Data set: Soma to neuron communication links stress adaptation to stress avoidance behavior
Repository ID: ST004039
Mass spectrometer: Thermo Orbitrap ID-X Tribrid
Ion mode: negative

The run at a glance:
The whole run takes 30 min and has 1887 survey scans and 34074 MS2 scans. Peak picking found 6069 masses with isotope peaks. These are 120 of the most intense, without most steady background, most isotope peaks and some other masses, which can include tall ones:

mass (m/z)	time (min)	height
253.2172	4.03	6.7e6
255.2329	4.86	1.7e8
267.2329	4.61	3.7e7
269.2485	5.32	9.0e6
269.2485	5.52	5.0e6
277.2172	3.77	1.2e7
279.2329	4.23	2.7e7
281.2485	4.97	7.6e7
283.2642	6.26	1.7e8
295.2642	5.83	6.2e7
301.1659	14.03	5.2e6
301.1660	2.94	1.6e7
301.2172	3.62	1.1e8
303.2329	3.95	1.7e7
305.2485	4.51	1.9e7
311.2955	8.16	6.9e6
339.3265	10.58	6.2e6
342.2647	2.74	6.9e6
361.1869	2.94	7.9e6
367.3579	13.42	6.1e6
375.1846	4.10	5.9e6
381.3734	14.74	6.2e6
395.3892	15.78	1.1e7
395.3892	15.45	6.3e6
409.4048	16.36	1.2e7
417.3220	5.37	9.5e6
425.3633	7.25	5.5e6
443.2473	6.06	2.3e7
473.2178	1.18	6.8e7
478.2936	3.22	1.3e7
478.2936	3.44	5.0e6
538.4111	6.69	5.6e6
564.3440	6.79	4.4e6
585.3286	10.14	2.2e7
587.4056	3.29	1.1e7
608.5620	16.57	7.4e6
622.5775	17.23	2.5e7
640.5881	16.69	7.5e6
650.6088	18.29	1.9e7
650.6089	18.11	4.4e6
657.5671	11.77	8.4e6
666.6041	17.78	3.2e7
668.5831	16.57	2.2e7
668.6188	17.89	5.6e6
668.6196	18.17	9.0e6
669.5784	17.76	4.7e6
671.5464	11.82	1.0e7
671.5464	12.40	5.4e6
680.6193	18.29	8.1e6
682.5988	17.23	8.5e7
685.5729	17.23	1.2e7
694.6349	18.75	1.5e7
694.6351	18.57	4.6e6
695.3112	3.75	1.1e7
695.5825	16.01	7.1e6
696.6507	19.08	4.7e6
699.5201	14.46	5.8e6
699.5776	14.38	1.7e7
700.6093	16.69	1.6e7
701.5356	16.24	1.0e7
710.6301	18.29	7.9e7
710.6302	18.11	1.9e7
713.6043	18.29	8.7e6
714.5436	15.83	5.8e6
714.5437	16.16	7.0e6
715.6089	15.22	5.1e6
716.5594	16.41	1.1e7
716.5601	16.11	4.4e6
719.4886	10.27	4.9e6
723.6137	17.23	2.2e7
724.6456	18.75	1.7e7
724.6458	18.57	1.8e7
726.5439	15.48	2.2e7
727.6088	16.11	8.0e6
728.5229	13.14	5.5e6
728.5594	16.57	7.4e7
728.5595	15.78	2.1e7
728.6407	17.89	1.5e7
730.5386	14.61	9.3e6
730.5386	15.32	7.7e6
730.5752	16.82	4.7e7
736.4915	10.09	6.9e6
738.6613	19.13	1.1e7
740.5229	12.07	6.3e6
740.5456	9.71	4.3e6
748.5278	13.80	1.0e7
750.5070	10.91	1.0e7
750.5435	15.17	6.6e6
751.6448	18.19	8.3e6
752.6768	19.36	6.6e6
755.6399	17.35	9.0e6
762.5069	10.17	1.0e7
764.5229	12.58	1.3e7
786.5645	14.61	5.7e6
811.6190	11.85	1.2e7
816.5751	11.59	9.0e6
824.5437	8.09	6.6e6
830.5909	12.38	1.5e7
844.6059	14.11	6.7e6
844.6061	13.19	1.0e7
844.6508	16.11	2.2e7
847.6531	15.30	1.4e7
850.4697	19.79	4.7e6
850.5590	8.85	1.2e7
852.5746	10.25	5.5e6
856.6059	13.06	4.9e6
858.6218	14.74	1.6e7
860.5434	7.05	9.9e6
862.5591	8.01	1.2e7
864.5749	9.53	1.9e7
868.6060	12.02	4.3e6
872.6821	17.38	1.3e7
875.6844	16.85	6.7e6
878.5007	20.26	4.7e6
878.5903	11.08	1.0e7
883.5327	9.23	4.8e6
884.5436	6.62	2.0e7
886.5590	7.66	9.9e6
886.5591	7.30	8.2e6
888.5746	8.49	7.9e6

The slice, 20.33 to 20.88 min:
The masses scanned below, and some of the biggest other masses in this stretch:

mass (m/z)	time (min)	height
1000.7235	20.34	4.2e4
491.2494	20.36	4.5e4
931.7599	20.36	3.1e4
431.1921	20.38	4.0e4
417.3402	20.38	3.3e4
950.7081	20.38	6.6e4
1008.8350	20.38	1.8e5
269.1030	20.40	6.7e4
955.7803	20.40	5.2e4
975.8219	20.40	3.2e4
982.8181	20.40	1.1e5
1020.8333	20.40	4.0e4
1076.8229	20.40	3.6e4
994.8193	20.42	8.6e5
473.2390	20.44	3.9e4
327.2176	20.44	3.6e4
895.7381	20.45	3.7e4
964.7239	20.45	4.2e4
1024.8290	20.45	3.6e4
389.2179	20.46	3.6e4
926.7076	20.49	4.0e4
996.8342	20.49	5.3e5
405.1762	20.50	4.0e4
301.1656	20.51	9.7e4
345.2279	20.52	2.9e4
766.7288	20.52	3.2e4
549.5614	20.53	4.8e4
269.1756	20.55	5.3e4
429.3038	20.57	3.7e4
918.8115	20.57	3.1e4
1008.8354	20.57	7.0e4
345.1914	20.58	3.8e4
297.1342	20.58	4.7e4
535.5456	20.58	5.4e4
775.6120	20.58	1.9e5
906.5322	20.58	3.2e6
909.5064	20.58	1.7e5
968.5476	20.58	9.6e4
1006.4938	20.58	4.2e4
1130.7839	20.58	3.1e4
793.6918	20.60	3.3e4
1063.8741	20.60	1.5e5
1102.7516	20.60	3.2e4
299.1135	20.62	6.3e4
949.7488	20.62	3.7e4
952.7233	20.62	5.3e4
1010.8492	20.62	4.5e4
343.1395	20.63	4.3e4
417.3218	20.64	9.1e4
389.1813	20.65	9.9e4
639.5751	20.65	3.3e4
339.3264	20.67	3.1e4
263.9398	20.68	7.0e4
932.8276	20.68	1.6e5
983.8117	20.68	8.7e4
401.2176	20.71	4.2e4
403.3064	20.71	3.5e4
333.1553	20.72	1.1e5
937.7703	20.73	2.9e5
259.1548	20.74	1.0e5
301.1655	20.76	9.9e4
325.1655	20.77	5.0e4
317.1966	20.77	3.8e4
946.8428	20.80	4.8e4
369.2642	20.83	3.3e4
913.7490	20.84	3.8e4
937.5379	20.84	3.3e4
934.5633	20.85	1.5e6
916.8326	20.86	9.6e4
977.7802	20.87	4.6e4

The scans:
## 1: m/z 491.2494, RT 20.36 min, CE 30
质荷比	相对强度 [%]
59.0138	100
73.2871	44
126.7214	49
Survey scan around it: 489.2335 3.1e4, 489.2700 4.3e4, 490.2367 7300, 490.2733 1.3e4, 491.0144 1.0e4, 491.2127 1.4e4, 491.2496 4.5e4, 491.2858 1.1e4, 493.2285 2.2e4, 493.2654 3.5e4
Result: Tentative composition C23H39O11-. A better scan would help confirm this.

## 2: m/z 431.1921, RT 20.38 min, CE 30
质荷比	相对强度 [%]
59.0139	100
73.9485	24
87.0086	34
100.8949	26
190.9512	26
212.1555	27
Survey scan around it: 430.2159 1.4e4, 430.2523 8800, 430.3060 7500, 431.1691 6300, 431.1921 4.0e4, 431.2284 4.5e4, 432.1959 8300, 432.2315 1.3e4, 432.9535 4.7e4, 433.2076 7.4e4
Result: Tentative composition C20H31O10-. The spectrum may be mixed.

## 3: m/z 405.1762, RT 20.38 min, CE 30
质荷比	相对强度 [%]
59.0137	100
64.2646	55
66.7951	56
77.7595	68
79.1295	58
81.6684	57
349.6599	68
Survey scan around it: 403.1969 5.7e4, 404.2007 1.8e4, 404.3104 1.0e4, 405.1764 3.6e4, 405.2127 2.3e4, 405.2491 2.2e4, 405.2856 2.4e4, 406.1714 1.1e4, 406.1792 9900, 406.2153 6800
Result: Composition C18H29O10-; not identified further. A better scan would help confirm this. Much of the strong signal is not assigned to this ion. The spectrum may be mixed.

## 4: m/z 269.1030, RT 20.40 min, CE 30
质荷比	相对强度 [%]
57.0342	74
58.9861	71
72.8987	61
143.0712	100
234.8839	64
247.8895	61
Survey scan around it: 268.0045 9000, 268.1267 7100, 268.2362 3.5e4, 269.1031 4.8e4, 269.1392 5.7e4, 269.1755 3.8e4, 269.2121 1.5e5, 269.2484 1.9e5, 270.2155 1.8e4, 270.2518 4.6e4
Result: Tentative composition C13H17O6-. A better scan would help confirm this. The spectrum may be mixed.

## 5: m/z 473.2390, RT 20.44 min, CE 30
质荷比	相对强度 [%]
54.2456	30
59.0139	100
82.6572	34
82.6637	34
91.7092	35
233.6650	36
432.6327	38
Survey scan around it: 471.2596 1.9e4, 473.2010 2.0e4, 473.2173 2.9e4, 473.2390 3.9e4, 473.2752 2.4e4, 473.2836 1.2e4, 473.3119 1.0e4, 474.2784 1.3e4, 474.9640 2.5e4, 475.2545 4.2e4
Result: Tentative composition C23H37O10-. This ion alone may not settle the call. The spectrum may be mixed.

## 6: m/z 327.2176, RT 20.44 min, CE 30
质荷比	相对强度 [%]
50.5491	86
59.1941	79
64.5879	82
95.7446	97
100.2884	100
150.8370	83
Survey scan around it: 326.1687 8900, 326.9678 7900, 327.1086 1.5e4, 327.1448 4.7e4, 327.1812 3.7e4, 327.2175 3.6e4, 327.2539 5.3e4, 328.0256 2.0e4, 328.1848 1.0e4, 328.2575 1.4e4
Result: Tentative composition C18H31O5-. A better scan would help confirm this. Much of the strong signal is not assigned to this ion. The spectrum may be mixed.

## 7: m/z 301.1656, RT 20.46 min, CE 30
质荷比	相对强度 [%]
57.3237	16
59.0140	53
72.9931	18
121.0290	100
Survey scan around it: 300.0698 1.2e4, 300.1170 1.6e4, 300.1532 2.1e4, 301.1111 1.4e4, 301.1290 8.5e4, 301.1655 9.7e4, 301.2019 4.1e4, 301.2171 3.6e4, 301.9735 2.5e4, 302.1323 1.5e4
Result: Composition C15H25O6-; not identified further. The spectrum may be mixed.

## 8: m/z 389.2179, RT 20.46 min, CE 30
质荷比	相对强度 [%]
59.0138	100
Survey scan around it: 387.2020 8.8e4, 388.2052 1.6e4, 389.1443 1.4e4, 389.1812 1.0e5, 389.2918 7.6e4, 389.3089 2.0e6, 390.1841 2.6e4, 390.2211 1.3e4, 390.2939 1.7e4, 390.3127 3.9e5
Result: Composition C19H33O8-; not identified further. The spectrum may be mixed.

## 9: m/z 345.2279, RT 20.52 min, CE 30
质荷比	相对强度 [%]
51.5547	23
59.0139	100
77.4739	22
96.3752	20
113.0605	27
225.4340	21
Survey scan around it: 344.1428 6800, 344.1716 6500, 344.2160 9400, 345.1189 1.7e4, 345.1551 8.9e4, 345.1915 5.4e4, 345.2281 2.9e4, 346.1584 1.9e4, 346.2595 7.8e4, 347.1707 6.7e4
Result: Composition C18H33O6-; not identified further. The spectrum may be mixed.

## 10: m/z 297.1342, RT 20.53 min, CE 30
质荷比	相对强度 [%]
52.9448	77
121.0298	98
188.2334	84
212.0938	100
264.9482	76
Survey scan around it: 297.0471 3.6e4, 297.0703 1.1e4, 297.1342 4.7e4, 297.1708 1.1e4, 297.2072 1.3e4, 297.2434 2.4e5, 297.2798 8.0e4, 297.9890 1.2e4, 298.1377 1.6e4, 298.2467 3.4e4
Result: Composition C15H21O6-; not identified further. A better scan would help confirm this. The spectrum may be mixed.

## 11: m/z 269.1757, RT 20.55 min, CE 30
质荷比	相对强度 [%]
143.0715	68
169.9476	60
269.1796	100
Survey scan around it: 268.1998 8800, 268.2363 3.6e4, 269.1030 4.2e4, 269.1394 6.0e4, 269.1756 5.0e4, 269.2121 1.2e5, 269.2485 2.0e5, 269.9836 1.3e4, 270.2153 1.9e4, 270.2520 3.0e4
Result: Composition C15H25O4-; not identified further. A better scan would help confirm this. The spectrum may be mixed.

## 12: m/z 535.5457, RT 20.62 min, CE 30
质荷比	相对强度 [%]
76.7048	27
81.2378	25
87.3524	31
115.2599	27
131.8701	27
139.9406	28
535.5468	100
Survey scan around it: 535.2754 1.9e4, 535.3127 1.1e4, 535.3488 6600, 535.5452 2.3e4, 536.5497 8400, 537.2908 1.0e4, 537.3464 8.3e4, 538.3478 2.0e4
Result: Tentative composition C36H71O2-. A better scan would help confirm this. Much of the strong signal is not assigned to this ion. The spectrum may be mixed.

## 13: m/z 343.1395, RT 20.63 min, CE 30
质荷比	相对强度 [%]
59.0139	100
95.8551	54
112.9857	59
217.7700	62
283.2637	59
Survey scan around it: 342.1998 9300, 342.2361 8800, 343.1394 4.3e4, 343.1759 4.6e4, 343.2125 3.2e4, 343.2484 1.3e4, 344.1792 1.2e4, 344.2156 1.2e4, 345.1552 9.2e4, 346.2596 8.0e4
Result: Tentative composition C16H23O8-. This ion alone may not settle the call. Much of the strong signal is not assigned to this ion. The spectrum may be mixed.

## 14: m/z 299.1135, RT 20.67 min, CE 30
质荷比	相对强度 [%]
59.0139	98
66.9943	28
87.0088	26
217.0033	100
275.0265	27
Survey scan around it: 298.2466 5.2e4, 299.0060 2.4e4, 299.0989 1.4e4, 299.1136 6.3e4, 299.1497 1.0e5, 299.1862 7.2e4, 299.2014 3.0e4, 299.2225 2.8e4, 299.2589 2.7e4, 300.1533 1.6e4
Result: Tentative composition C14H19O7-. A better scan would help confirm this. The spectrum may be mixed.

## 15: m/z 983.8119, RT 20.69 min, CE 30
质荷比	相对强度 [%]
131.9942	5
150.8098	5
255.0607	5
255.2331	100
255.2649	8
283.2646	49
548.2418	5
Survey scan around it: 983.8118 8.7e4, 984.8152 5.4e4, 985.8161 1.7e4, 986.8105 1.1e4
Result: Tentative composition C58H111O11-.

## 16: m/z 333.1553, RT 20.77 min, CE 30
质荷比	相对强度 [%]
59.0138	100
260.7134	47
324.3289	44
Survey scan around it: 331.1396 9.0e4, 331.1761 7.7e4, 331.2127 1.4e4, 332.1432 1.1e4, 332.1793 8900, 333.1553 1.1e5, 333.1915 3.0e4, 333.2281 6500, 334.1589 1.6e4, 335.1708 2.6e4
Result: Tentative composition C15H25O8-.

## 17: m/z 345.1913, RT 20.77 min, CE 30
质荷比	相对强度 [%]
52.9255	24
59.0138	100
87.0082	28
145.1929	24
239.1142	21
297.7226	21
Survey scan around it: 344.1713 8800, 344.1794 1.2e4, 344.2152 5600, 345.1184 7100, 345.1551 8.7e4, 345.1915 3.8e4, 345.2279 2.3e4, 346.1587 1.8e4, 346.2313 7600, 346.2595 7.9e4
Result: Tentative composition C17H29O7-. The spectrum may be mixed.

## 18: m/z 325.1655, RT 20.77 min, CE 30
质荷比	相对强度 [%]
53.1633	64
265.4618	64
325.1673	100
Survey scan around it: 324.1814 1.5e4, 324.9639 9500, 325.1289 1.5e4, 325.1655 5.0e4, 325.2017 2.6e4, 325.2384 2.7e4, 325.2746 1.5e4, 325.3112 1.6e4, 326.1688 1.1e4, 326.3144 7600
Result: Tentative composition C17H25O6-. A better scan would help confirm this. The spectrum may be mixed.

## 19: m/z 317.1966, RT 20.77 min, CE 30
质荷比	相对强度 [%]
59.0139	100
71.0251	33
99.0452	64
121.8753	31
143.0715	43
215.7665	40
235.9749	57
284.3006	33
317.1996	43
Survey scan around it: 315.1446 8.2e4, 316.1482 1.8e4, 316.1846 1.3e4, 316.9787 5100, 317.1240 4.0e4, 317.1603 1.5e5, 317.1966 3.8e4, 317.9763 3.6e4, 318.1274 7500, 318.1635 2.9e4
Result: Tentative composition C16H29O6-. The spectrum may be mixed.

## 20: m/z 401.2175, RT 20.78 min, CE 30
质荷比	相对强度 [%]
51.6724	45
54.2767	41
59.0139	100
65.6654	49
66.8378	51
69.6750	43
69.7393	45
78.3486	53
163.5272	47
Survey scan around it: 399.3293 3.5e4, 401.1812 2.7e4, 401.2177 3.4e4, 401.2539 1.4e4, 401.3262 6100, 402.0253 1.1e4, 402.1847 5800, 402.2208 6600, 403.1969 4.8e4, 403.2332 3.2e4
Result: Tentative composition C20H33O8-. A better scan would help confirm this. Much of the strong signal is not assigned to this ion. The spectrum may be mixed.

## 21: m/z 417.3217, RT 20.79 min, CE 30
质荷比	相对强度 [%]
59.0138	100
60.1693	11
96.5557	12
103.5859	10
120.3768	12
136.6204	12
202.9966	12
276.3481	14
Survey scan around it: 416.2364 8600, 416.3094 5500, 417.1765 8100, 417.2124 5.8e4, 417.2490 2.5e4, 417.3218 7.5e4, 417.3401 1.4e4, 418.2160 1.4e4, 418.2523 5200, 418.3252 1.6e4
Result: Composition C23H45O6-; not identified further. A better scan would help confirm this. The spectrum may be mixed.

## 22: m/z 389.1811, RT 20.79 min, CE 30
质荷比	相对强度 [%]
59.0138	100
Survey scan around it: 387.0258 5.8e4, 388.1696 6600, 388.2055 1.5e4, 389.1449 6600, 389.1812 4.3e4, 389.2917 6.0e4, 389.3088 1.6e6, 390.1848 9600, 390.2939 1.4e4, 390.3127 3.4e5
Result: Composition C18H29O9-; not identified further. A better scan would help confirm this. The spectrum may be mixed.

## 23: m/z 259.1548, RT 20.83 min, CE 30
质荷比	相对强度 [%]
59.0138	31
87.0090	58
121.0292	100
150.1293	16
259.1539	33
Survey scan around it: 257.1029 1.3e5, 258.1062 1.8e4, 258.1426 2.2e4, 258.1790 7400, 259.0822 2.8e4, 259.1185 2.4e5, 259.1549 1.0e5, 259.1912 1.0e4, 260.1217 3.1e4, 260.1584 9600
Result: Composition C13H23O5-; not identified further.

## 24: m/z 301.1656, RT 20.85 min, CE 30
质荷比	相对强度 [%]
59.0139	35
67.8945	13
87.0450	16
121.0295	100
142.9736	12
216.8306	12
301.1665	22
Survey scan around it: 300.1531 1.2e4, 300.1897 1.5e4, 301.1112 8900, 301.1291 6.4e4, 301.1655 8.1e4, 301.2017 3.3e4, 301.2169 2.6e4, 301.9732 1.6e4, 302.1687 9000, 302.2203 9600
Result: Composition C15H25O6-; not identified further.

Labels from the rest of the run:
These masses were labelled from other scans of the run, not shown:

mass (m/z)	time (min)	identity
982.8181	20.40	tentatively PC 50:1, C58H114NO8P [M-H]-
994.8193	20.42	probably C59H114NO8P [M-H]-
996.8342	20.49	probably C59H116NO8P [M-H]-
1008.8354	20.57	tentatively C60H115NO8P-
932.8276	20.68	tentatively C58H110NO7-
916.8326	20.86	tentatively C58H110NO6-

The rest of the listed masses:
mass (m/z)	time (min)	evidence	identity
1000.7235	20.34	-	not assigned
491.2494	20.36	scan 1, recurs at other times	tentatively C23H39O11- (perhaps background, or a peak's tail)
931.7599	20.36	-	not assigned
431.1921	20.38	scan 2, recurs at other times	tentatively C20H31O10- (the spectrum may be mixed) (perhaps background, or a peak's tail)
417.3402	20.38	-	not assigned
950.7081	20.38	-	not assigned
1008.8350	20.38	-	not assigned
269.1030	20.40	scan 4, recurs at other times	tentatively C13H17O6- (the spectrum may be mixed) (perhaps background, or a peak's tail)
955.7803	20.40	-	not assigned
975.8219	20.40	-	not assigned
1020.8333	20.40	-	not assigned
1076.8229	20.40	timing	probably [M-H+CH3COONa]- of the molecule that gives 994.8193 (C59H114NO8P)
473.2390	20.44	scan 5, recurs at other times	tentatively C23H37O10- (the spectrum may be mixed) (perhaps background, or a peak's tail)
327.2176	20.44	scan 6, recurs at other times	tentatively C18H31O5- (the spectrum may be mixed) (perhaps background, or a peak's tail)
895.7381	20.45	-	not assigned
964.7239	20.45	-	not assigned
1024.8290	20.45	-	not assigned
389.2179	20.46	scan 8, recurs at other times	C19H33O8- (the spectrum may be mixed) (perhaps background, or a peak's tail)
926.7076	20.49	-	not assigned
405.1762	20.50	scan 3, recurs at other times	probably C18H29O10- (the spectrum may be mixed) (perhaps background, or a peak's tail)
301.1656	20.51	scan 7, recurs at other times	C15H25O6- (the spectrum may be mixed) (perhaps background, or a peak's tail)
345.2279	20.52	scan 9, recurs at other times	C18H33O6- (the spectrum may be mixed) (perhaps background, or a peak's tail)
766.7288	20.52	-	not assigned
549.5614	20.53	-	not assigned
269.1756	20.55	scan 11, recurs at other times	probably C15H25O4- (the spectrum may be mixed) (perhaps background, or a peak's tail)
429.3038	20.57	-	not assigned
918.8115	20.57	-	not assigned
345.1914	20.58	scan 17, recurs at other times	tentatively C17H29O7- (the spectrum may be mixed) (perhaps background, or a peak's tail)
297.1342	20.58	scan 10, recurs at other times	probably C15H21O6- (the spectrum may be mixed) (perhaps background, or a peak's tail)
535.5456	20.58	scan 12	tentatively C36H71O2- (the spectrum may be mixed)
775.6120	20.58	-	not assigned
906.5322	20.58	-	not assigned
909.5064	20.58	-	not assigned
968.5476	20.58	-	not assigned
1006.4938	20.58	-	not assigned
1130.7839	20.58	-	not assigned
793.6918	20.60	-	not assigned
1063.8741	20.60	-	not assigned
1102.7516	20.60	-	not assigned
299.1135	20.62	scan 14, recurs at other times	tentatively C14H19O7- (the spectrum may be mixed) (perhaps background, or a peak's tail)
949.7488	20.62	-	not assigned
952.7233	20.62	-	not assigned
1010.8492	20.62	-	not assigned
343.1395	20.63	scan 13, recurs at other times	tentatively C16H23O8- (the spectrum may be mixed) (perhaps background, or a peak's tail)
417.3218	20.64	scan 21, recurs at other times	probably C23H45O6- (the spectrum may be mixed) (perhaps background, or a peak's tail)
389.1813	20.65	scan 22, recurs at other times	probably C18H29O9- (the spectrum may be mixed) (perhaps background, or a peak's tail)
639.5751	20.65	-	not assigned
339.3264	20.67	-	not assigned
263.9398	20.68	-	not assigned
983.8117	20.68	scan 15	tentatively C58H111O11-
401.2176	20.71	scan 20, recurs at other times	tentatively C20H33O8- (the spectrum may be mixed) (perhaps background, or a peak's tail)
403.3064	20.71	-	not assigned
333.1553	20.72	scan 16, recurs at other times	tentatively C15H25O8- (perhaps background, or a peak's tail)
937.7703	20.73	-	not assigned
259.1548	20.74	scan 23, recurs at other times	C13H23O5- (perhaps background, or a peak's tail)
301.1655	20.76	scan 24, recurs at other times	C15H25O6- (perhaps background, or a peak's tail)
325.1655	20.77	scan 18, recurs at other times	tentatively C17H25O6- (the spectrum may be mixed) (perhaps background, or a peak's tail)
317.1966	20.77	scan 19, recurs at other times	tentatively C16H29O6- (the spectrum may be mixed) (perhaps background, or a peak's tail)
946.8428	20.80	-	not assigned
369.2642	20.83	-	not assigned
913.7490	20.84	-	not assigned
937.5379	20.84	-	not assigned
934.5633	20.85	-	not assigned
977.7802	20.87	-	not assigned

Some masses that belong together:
- At 20.42 min, 2 masses probably come from one molecule, C59H114NO8P: 994.8193 [M-H]- and 1076.8229 [M-H+CH3COONa]-.